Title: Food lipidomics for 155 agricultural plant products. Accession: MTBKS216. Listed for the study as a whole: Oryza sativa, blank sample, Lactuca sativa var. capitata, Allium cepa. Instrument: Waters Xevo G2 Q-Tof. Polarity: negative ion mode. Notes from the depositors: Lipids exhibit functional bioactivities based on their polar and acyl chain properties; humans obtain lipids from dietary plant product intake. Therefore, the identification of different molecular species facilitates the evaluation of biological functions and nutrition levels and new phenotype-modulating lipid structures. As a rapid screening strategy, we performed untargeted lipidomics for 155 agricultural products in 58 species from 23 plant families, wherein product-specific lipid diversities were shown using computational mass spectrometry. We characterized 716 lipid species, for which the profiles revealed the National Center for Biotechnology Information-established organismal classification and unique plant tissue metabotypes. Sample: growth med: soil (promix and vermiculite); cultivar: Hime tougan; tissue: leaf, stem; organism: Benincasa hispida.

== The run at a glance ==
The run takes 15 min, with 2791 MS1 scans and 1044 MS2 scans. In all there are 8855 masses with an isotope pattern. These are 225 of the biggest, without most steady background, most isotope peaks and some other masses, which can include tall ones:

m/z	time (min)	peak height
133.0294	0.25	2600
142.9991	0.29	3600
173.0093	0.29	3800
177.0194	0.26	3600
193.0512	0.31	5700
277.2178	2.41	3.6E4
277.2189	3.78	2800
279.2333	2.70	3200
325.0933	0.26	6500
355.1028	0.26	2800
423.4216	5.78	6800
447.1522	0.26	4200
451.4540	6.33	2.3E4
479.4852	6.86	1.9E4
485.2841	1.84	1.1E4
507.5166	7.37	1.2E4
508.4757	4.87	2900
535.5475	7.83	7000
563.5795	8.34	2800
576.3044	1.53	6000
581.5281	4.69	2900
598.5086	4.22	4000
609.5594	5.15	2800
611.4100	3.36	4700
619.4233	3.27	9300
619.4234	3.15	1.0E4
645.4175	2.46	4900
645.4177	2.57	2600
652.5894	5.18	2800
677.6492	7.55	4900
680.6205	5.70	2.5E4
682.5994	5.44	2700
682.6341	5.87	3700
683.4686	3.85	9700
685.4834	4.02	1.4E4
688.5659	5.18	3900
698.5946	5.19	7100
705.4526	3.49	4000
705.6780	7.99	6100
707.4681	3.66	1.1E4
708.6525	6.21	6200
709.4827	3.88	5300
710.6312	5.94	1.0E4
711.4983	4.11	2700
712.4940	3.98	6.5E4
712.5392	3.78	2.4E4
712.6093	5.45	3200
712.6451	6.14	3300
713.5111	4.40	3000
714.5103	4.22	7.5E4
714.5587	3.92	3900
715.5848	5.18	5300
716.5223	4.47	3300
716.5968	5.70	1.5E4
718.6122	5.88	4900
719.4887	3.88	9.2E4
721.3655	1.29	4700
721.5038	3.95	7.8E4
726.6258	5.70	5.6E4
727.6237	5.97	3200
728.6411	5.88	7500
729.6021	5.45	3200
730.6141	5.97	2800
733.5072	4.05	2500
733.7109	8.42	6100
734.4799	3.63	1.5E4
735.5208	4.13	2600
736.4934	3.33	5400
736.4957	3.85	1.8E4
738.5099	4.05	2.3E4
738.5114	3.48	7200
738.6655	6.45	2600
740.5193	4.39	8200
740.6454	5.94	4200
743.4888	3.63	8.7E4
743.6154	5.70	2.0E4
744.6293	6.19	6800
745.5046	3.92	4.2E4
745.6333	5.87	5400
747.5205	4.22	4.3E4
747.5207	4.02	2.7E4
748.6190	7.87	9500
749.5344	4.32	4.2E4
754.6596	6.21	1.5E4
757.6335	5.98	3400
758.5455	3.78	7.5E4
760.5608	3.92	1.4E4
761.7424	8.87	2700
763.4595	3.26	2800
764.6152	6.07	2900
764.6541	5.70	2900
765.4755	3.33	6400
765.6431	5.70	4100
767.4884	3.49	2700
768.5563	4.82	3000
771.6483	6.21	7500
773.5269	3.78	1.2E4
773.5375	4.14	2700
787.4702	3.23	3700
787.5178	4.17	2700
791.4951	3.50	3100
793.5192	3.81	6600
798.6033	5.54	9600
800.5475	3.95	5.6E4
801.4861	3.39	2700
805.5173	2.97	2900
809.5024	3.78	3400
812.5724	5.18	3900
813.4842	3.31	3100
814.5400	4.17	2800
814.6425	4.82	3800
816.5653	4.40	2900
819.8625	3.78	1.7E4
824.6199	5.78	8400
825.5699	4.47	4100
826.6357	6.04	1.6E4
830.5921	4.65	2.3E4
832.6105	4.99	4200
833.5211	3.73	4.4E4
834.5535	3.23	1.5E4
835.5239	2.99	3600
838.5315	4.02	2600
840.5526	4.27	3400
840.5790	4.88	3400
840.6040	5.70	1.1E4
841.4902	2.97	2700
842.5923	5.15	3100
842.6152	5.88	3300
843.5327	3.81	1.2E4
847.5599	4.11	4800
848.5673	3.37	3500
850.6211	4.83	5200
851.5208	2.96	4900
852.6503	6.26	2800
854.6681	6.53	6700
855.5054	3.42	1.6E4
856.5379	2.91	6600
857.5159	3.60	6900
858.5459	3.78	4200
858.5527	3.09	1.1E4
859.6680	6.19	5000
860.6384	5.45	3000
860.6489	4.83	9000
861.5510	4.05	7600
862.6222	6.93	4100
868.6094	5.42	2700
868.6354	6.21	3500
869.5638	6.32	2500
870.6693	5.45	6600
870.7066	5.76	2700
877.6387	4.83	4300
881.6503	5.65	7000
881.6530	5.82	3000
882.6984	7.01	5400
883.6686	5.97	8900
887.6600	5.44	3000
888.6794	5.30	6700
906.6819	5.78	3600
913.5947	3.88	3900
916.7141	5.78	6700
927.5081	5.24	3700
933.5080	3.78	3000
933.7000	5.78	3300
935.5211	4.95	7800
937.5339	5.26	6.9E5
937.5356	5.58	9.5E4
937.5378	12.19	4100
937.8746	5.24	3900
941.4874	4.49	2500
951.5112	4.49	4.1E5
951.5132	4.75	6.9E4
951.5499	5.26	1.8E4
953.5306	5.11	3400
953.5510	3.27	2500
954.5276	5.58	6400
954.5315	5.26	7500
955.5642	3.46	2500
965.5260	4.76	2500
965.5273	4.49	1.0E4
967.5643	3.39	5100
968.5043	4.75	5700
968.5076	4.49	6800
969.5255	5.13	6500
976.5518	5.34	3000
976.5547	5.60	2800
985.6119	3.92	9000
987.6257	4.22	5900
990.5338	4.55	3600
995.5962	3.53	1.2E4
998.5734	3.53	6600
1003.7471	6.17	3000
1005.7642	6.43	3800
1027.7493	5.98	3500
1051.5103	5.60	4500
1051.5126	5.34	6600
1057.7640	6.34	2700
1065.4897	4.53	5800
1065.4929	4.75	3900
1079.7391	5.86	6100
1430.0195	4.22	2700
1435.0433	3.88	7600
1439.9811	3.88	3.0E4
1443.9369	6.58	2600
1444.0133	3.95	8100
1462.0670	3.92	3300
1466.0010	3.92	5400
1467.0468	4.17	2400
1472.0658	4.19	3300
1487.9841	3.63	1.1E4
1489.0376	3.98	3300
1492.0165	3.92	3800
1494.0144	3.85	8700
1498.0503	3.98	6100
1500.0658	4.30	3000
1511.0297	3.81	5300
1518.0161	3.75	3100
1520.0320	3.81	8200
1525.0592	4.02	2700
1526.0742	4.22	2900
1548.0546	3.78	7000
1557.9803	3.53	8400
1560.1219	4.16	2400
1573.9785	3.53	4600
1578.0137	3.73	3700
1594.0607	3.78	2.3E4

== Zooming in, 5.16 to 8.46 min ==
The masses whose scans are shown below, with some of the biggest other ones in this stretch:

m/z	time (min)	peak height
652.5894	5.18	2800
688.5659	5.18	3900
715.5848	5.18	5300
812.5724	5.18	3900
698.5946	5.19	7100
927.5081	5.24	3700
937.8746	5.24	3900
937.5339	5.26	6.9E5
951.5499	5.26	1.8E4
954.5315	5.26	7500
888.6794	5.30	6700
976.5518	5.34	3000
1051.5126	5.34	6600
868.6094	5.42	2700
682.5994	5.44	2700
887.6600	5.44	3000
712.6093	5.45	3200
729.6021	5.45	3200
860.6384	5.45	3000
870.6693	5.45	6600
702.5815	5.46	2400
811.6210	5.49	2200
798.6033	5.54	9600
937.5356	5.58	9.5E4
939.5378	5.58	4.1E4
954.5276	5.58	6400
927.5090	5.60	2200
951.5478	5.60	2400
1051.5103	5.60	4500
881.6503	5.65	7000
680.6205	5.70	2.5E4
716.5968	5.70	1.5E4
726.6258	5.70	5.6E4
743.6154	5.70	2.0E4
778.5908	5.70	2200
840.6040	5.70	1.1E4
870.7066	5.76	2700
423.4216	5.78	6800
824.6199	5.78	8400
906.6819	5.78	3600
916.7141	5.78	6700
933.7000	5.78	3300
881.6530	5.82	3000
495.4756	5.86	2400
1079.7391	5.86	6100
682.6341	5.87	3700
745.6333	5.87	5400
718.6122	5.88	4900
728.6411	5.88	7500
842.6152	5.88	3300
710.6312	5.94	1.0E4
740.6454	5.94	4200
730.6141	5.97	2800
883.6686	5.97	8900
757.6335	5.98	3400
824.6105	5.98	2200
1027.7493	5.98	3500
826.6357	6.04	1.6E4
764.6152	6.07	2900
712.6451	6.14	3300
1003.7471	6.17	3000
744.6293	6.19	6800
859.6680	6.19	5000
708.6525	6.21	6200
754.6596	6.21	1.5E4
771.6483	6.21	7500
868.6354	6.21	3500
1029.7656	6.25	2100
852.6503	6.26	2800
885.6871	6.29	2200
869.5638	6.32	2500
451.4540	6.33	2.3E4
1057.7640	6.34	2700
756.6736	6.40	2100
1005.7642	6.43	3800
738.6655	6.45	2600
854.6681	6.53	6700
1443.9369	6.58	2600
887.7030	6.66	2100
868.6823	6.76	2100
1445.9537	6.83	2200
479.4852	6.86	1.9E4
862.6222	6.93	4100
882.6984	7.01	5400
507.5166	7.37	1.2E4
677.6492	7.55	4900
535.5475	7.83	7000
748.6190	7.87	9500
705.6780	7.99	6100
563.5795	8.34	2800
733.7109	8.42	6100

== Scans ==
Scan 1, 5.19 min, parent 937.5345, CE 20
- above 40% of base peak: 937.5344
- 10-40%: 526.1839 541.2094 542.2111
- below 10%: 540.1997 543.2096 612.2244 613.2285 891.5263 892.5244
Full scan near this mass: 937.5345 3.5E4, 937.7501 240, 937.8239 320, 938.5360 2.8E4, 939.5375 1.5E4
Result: Neutral losses: CH2O2 to 891.5263. No formula scored well. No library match.

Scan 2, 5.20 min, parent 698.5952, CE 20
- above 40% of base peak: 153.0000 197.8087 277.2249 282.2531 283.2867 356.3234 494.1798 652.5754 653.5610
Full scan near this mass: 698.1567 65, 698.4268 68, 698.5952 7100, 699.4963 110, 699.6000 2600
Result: The ion is C41H80NO7-. This ion alone may not settle the call. Much of the strong signal is not assigned to this ion.

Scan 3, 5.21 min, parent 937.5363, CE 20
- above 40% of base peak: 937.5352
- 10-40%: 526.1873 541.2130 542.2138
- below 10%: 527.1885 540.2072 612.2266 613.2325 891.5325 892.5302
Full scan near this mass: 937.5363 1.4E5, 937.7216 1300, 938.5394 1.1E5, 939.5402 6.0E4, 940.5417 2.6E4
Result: Neutral losses: CH2O2 to 891.5325. No formula scored well. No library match.

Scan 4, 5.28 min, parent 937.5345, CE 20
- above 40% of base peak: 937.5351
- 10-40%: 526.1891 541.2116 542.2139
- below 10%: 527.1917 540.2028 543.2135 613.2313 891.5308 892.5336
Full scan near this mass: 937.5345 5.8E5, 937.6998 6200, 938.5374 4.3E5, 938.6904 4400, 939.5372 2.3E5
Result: Neutral losses: CH2O2 to 891.5308. No formula scored well. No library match.

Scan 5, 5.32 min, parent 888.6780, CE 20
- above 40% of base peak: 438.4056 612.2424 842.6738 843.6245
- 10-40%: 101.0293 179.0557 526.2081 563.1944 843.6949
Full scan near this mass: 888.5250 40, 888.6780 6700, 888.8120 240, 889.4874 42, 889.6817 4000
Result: Ion formula probably C49H94NO12-. A better scan would help confirm this.
Annotated peaks:
179.0557 C6H11O6-
842.6738 C48H92NO10- (CH2O2 lost)
843.6245 C47H87O12- (C2H7N lost)

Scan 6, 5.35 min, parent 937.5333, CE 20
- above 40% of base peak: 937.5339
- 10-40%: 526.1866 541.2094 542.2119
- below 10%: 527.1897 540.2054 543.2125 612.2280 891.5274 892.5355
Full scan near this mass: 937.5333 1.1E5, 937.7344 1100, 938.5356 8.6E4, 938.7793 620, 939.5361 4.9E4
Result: Neutral losses: CH2O2 to 891.5274. No formula scored well. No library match.

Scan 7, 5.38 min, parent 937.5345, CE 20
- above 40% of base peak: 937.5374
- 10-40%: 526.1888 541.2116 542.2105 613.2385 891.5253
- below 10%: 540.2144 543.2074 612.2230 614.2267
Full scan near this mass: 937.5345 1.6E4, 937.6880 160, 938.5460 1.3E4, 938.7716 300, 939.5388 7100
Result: Neutral losses: CH2O2 to 891.5253. No formula scored well. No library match.

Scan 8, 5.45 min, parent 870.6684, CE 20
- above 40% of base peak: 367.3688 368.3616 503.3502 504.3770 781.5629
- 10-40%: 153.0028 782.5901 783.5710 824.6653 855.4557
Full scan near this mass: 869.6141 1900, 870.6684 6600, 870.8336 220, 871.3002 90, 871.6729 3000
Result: Ion formula probably C49H92NO11-.

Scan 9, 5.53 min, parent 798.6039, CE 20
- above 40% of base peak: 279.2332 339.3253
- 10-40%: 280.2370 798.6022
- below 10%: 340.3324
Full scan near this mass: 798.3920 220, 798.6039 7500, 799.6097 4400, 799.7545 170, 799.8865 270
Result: Lipid: PE 18:2_22:0 (C45H86NO8P, [M-H]-).
Annotated peaks:
279.2332 C18H31O2-
339.3253 C22H43O2-
798.6022 C45H85NO8P- (precursor)

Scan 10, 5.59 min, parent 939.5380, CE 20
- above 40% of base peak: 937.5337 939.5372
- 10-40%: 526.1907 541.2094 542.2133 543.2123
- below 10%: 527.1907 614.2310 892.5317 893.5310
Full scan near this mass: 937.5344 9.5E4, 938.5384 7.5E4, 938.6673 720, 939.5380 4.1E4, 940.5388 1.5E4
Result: Neutral losses: CH2O2 to 893.5310. No formula scored well. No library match.

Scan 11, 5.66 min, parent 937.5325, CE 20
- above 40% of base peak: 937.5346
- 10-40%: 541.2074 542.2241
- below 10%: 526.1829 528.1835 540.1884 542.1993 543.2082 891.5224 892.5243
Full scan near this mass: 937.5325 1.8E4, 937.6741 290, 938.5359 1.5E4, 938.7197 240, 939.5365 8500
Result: Neutral losses: CH2O2 to 891.5224. No formula scored well. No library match.

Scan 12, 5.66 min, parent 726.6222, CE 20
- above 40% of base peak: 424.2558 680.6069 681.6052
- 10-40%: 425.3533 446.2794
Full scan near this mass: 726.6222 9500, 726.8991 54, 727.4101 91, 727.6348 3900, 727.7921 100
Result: The ion is C43H84NO7-. A better scan would help confirm this.

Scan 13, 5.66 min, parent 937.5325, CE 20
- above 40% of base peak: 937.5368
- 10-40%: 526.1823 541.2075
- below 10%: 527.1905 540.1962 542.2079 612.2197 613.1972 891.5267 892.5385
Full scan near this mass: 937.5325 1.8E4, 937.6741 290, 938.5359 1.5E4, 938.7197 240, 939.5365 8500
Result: Neutral losses: CH2O2 to 891.5267. No formula scored well. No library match.

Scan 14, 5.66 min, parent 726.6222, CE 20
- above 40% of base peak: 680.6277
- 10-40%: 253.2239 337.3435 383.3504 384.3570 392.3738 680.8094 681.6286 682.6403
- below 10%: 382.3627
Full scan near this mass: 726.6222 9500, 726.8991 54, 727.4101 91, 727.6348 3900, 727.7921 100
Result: The ion is C43H84NO7-. A better scan would help confirm this.

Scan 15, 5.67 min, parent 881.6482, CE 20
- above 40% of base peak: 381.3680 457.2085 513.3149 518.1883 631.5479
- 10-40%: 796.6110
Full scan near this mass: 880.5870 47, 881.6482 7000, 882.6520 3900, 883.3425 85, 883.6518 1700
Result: Ion formula probably C54H89O9-. A better scan would help confirm this. Much of the strong signal is not assigned to this ion.

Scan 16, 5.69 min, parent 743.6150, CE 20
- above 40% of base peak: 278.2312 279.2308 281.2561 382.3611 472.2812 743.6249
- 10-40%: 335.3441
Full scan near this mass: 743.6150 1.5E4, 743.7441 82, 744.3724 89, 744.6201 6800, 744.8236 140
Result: Elutes with scan 12, and together they fit one molecule, C42H83NO5, as [M+HCOO]- there and [M+NO3]- here. Without that clue: Ion formula probably C47H83O6-. A better scan would help confirm this. Much of the strong signal is not assigned to this ion.

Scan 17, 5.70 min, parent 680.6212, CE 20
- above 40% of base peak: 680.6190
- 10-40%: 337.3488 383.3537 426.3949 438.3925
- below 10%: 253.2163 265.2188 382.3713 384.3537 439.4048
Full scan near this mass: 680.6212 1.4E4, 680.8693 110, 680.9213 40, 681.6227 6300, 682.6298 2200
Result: Elutes with scan 12, and the two masses fit one molecule, C42H83NO5, as [M+HCOO]- there and [M-H]- here. That would make the ion C42H82NO5-.
Annotated peaks:
253.2163 C16H29O2-
265.2188 C17H29O2-
337.3488 C23H45O-
382.3713 C24H48NO2-
383.3537 C24H47O3-
426.3949 C26H52NO3-
438.3925 C27H52NO3-
680.6190 C42H82NO5- (precursor)

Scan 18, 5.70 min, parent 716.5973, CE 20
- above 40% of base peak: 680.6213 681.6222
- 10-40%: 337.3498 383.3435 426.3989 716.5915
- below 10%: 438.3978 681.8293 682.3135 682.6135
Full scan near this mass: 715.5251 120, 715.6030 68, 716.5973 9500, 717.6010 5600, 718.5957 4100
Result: Comes out with scan 12, and the two masses fit one molecule, C42H83NO5, as [M+HCOO]- there and [M+Cl]- here. So this ion is probably C42H83ClNO5-.
Annotated peaks:
337.3498 C23H45O-
383.3435 C25H48Cl-
426.3989 C26H52NO3-
438.3978 C27H52NO3-
680.6213 C42H82NO5- (HCl lost)
716.5915 C42H83ClNO5- (precursor)

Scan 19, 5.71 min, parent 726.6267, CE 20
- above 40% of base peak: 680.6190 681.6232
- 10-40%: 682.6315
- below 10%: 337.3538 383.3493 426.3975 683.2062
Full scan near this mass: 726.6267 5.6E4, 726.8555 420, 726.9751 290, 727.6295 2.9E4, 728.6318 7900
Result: Comes out with scan 18, and together they fit one molecule, C42H83NO5, as [M+Cl]- there and [M+HCOO]- here. The ion is then C43H84NO7-.
Annotated peaks:
426.3975 C26H52NO3-
680.6190 C42H82NO5- (CH2O2 lost)
682.6315 C42H84NO5- (CO2 lost)

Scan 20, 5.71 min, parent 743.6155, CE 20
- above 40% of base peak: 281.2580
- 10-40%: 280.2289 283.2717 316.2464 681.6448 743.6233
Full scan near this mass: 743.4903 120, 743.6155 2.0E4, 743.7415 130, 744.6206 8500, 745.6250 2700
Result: Comes out with scan 18, and the two masses fit one molecule, C42H83NO5, as [M+Cl]- there and [M+NO3]- here. From this scan alone: Ion formula probably C47H83O6-. A better scan would help confirm this. Much of the strong signal is not assigned to this ion.

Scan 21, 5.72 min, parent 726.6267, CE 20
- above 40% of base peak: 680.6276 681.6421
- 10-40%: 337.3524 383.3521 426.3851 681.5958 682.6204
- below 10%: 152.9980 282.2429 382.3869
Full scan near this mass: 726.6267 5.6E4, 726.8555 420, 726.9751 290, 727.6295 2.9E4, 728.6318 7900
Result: Elutes with scan 18, and together they fit one molecule, C42H83NO5, as [M+Cl]- there and [M+HCOO]- here. That would make the ion C43H84NO7-.

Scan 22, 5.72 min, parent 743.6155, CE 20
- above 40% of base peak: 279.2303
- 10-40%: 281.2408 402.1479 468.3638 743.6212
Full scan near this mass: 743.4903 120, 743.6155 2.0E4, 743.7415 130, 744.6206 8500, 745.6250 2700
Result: Elutes with scan 18, and together they fit one molecule, C42H83NO5, as [M+Cl]- there and [M+NO3]- here. From this scan alone: Ion formula probably C47H83O6-. A better scan would help confirm this.

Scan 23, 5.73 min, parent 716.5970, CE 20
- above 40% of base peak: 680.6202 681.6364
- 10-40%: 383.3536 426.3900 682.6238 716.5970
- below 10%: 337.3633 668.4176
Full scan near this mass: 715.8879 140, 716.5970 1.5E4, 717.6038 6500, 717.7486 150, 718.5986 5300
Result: Appears at about the same time as scan 12, and together they fit one molecule, C42H83NO5, as [M+HCOO]- there and [M+Cl]- here. Likely the lipid Cer 42:1;O4 (C42H83NO5, [M+Cl]-). This ion alone may not settle the call.
Annotated peaks:
383.3536 C24H47O3-
426.3900 C27H53ClN-
680.6202 C42H82NO5- (HCl lost)
716.5970 C42H83ClNO5- (precursor)

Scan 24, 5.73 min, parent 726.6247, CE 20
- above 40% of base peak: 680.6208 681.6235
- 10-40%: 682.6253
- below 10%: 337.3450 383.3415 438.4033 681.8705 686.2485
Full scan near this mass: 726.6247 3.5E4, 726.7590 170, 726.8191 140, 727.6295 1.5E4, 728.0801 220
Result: Elutes with scan 23, and the two masses fit one molecule, C42H83NO5, as [M+Cl]- there and [M+HCOO]- here. That would make the ion C43H84NO7-.
Annotated peaks:
680.6208 C42H82NO5- (CH2O2 lost)

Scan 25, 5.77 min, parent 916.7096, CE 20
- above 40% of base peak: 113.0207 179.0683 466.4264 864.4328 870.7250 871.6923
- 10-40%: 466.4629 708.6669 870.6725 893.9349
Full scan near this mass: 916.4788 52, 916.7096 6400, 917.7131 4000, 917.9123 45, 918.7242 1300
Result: The ion is C51H98NO12-. A better scan would help confirm this.

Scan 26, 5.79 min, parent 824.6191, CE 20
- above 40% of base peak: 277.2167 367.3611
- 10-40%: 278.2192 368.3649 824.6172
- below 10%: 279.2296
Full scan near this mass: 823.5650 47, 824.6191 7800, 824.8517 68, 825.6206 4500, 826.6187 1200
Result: Ion C47H87NO8P-, likely [M-H]- of C47H88NO8P; structure open. Likely class: Glycerophospholipids.
Annotated peaks:
277.2167 C18H29O2-
367.3611 C24H47O2-
824.6172 C47H87NO8P- (precursor)

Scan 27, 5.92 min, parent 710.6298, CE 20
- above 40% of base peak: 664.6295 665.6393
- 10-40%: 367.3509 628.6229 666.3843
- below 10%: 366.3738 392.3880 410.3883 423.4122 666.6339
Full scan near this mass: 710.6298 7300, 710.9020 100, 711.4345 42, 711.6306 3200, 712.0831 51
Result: The ion is C43H84NO6-.
Annotated peaks:
366.3738 C24H48NO-
392.3880 C26H50NO-
628.6229 C39H82NO4- (C4H2O2 lost)
664.6295 C42H82NO4- (CH2O2 lost)

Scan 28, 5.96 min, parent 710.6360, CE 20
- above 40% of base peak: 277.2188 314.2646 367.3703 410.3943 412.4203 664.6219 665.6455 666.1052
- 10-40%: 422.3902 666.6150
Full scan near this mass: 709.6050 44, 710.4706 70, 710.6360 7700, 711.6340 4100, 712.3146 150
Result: The ion is C43H84NO6-. A better scan would help confirm this.

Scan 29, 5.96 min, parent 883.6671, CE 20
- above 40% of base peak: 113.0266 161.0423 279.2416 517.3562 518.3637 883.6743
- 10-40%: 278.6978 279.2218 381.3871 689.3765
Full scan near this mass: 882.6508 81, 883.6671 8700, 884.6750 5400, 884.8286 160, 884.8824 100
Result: Ion formula probably C54H91O9-. A better scan would help confirm this. Much of the strong signal is not assigned to this ion.

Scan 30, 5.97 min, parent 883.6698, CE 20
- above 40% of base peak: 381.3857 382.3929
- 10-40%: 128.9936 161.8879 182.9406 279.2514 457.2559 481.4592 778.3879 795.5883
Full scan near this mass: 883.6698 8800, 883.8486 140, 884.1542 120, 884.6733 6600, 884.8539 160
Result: Ion formula probably C54H91O9-. A better scan would help confirm this.

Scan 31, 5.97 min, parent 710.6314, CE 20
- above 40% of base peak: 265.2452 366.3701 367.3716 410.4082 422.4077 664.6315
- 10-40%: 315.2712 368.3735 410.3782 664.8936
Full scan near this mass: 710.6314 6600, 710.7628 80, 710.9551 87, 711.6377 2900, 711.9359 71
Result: The ion is C43H84NO6-. Much of the strong signal is not assigned to this ion.

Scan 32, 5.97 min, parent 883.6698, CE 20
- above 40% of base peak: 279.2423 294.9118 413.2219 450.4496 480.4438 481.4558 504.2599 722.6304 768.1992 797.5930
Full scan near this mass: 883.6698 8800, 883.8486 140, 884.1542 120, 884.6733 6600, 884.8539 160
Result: Ion formula probably C54H91O9-. A better scan would help confirm this.

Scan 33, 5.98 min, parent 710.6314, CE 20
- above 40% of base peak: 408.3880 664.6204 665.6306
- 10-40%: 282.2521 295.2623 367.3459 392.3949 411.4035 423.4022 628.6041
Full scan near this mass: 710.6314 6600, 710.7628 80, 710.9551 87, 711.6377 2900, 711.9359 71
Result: The ion is C43H84NO6-. Likely class: Sphingolipids. A better scan would help confirm this.
Annotated peaks:
295.2623 C19H35O2-
408.3880 C26H50NO2-
628.6041 C42H78NO2-

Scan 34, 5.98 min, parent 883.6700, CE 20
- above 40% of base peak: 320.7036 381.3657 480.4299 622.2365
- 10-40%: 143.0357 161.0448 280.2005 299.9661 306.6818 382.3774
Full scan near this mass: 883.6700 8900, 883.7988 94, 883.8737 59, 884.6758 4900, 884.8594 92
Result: Ion formula probably C54H91O9-. A better scan would help confirm this. Much of the strong signal is not assigned to this ion.

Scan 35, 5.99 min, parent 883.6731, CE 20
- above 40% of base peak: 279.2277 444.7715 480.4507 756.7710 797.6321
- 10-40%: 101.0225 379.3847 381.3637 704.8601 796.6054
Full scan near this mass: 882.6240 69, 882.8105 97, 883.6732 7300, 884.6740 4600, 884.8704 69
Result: Ion formula probably C54H91O9-. A better scan would help confirm this. Much of the strong signal is not assigned to this ion.

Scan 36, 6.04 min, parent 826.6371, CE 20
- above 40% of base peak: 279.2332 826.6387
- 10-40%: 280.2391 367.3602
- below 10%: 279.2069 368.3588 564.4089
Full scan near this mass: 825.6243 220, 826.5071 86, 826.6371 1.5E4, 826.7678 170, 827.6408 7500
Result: The ion is C47H89NO8P-. Likely class: Glycerophospholipids.
Annotated peaks:
279.2332 C18H31O2-
367.3602 C24H47O2-
564.4089 C29H59NO7P-
826.6387 C47H89NO8P- (precursor)

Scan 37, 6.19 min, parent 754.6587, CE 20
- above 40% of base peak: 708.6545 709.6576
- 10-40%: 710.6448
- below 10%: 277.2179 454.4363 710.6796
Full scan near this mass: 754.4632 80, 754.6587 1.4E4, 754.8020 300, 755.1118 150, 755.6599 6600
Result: The ion is C45H88NO7-. Likely class: Sphingolipids.
Annotated peaks:
277.2179 C18H29O2-
708.6545 C44H86NO5- (CH2O2 lost)

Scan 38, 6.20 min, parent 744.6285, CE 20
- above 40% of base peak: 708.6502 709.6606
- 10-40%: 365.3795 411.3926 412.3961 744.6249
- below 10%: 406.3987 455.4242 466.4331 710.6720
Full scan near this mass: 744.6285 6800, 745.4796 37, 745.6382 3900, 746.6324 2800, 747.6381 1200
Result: Elutes with scan 37, and together they fit one molecule, C44H87NO5, as [M+HCOO]- there and [M+Cl]- here. A weak lead: Cer 44:1;O4, C44H87NO5, [M+Cl]-. This ion alone may not settle the call.
Annotated peaks:
365.3795 C25H49O-
708.6502 C44H86NO5- (HCl lost)
744.6249 C44H87ClNO5- (precursor)

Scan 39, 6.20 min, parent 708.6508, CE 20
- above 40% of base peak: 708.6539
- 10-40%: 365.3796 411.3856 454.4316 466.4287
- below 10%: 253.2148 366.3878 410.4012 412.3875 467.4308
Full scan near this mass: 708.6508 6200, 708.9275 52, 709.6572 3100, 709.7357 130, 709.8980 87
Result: Appears at about the same time as scan 38, and the two masses fit one molecule, C44H87NO5, as [M+Cl]- there and [M-H]- here. A weak lead: Cer 44:1;O4, C44H87NO5, [M-H]-.
Annotated peaks:
365.3796 C25H49O-
410.4012 C26H52NO2-
411.3856 C26H51O3-
466.4287 C29H56NO3-
708.6539 C44H86NO5- (precursor)

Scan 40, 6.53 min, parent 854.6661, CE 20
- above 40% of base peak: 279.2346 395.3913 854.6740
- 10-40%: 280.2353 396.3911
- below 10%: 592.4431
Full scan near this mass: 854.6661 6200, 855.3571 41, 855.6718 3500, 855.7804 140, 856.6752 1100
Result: phosphatidylethanolamine; PE 18:2_26:0; C49H94NO8P; [M-H]-. Double-bond positions are not determined.
Annotated peaks:
279.2346 C18H31O2-
395.3913 C26H51O2-
854.6740 C49H93NO8P- (precursor)

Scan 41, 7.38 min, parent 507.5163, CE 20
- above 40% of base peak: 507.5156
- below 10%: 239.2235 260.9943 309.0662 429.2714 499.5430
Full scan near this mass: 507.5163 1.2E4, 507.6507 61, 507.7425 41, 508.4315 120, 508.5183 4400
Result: The ion is C34H67O2-. A better scan would help confirm this.

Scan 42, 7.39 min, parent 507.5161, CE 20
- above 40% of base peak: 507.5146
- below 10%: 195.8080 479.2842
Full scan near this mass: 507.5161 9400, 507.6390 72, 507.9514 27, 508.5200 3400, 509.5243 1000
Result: The ion is C34H67O2-. A better scan would help confirm this.

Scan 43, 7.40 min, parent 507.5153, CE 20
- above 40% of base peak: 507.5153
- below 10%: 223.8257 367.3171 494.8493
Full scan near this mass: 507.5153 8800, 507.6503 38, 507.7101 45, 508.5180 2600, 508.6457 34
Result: The ion is C34H67O2-. A better scan would help confirm this.

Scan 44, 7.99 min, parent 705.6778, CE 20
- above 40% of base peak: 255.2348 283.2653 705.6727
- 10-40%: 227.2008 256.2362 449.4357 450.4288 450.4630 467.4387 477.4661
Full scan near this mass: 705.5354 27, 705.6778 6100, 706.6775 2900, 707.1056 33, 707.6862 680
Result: Ranked ion formulas (unconfirmed): C46H89O4-, score 0.82. Under C46H89O4-: fragment formulas: 477.4661 C32H61O2-, 449.4357 C30H57O2-, 283.2653 C18H35O2-, 255.2348 C16H31O2-, 227.2008 C14H27O2-. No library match.

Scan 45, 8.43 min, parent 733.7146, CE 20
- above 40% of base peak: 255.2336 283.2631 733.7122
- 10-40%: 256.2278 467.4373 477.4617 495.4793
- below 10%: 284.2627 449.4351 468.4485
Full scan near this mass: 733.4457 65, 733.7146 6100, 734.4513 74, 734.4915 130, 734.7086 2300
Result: Ranked ion formulas (unconfirmed): C48H93O4-, score 0.21. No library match.

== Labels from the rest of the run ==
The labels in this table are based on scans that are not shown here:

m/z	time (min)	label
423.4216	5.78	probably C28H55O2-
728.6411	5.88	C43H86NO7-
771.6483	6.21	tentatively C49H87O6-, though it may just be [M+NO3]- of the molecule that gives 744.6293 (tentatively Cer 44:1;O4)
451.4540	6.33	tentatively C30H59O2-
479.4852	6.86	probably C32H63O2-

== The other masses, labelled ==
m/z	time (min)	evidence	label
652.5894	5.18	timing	probably [M-H]- of the molecule that gives 698.5946 (C40H79NO5)
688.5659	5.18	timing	probably [M+Cl]- of the molecule that gives 698.5946 (C40H79NO5)
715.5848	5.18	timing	probably [M+NO3]- of the molecule that gives 698.5946 (C40H79NO5)
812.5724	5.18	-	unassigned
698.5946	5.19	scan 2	probably C41H80NO7- (the spectrum may be mixed), which with 652.5894, 688.5659 and 715.5848 fits [M+HCOO]- of C40H79NO5
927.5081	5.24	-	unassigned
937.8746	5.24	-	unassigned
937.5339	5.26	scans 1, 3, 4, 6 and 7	unassigned
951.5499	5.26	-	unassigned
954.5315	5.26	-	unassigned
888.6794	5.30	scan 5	tentatively C49H94NO12-
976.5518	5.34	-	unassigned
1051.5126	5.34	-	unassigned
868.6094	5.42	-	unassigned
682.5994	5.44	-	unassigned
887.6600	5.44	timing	probably [M+NO3]- of the molecule that gives 870.6693 (tentatively C48H91NO9)
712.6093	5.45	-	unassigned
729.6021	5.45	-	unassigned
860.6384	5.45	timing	probably [M+Cl]- of the molecule that gives 870.6693 (tentatively C48H91NO9)
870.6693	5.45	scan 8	tentatively C49H92NO11-, which with 860.6384 and 887.6600 fits [M+HCOO]- of C48H91NO9
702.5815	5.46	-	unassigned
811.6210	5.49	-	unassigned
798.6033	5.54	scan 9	PE 18:2_22:0, C45H86NO8P [M-H]-
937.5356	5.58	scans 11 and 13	unassigned
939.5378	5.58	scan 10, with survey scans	probably an isotope peak of 937.5356
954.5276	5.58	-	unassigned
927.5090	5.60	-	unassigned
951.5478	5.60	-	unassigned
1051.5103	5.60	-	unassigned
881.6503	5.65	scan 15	tentatively C54H89O9- (the spectrum may be mixed)
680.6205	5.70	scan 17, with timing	probably [M-H]- of the molecule that gives 716.5968 (likely Cer 42:1;O4)
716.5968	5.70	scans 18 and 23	likely Cer 42:1;O4, C42H83NO5 [M+Cl]-
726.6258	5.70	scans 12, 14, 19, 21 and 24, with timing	probably [M+HCOO]- of the molecule that gives 716.5968 (likely Cer 42:1;O4)
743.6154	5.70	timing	probably [M+NO3]- of the molecule that gives 716.5968 (likely Cer 42:1;O4)
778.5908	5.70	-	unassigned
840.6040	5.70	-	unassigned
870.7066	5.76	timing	probably [M-H]- of the molecule that gives 916.7141 (C50H97NO10)
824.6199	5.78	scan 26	probably C47H88NO8P [M-H]-
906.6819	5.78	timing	probably [M+Cl]- of the molecule that gives 916.7141 (C50H97NO10)
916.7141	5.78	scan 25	probably C51H98NO12-, which with 870.7066, 906.6819 and 933.7000 fits [M+HCOO]- of C50H97NO10
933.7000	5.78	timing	probably [M+NO3]- of the molecule that gives 916.7141 (C50H97NO10)
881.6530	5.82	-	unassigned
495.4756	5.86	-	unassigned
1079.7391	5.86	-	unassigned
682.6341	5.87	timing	probably [M-H]- of the molecule that gives 728.6411 (C42H85NO5)
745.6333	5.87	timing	probably [M+NO3]- of the molecule that gives 728.6411 (C42H85NO5)
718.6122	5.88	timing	probably [M+Cl]- of the molecule that gives 728.6411 (C42H85NO5)
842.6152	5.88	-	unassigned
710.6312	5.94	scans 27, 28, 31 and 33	C43H84NO6-
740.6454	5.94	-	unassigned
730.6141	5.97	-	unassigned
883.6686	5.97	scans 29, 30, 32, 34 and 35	tentatively C54H91O9- (the spectrum may be mixed)
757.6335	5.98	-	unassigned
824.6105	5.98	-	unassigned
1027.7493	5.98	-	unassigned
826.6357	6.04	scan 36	C47H89NO8P-
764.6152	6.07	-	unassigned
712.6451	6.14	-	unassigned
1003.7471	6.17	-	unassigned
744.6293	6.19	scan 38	tentatively Cer 44:1;O4, C44H87NO5 [M+Cl]-
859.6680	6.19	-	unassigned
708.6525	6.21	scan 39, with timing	probably [M-H]- of the molecule that gives 744.6293 (tentatively Cer 44:1;O4)
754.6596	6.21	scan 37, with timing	probably [M+HCOO]- of the molecule that gives 744.6293 (tentatively Cer 44:1;O4)
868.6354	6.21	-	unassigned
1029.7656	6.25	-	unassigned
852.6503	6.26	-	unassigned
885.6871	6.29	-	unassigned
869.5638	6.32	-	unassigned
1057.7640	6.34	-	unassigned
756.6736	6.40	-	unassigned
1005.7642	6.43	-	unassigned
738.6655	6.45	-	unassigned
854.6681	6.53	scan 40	PE 18:2_26:0, C49H94NO8P [M-H]-
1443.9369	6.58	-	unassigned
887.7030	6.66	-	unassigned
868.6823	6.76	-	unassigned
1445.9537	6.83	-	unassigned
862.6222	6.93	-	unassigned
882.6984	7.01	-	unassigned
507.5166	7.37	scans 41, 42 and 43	probably C34H67O2-
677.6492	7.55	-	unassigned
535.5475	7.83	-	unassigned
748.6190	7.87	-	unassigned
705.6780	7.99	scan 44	unassigned
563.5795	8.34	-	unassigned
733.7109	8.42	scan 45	unassigned

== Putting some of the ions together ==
- At 5.19 min, 4 masses probably come from one molecule, C40H79NO5: 698.5946 [M+HCOO]-, 652.5894 [M-H]-, 688.5659 [M+Cl]- and 715.5848 [M+NO3]-.
- At 5.45 min, 3 masses probably come from one molecule, C48H91NO9: 870.6693 [M+HCOO]-, 860.6384 [M+Cl]- and 887.6600 [M+NO3]-.
- At 5.70 min, 4 masses probably come from one molecule, likely Cer 42:1;O4 (C42H83NO5): 716.5968 [M+Cl]-, 680.6205 [M-H]-, 726.6258 [M+HCOO]- and 743.6154 [M+NO3]-.
- At 5.78 min, 4 masses probably come from one molecule, C50H97NO10: 916.7141 [M+HCOO]-, 870.7066 [M-H]-, 906.6819 [M+Cl]- and 933.7000 [M+NO3]-.
- At 5.88 min, 4 masses probably come from one molecule, C42H85NO5: 728.6411 [M+HCOO]-, 682.6341 [M-H]-, 718.6122 [M+Cl]- and 745.6333 [M+NO3]-.
- At 6.19 min, 3 masses probably come from one molecule, tentatively Cer 44:1;O4 (C44H87NO5): 744.6293 [M+Cl]-, 708.6525 [M-H]- and 754.6596 [M+HCOO]-.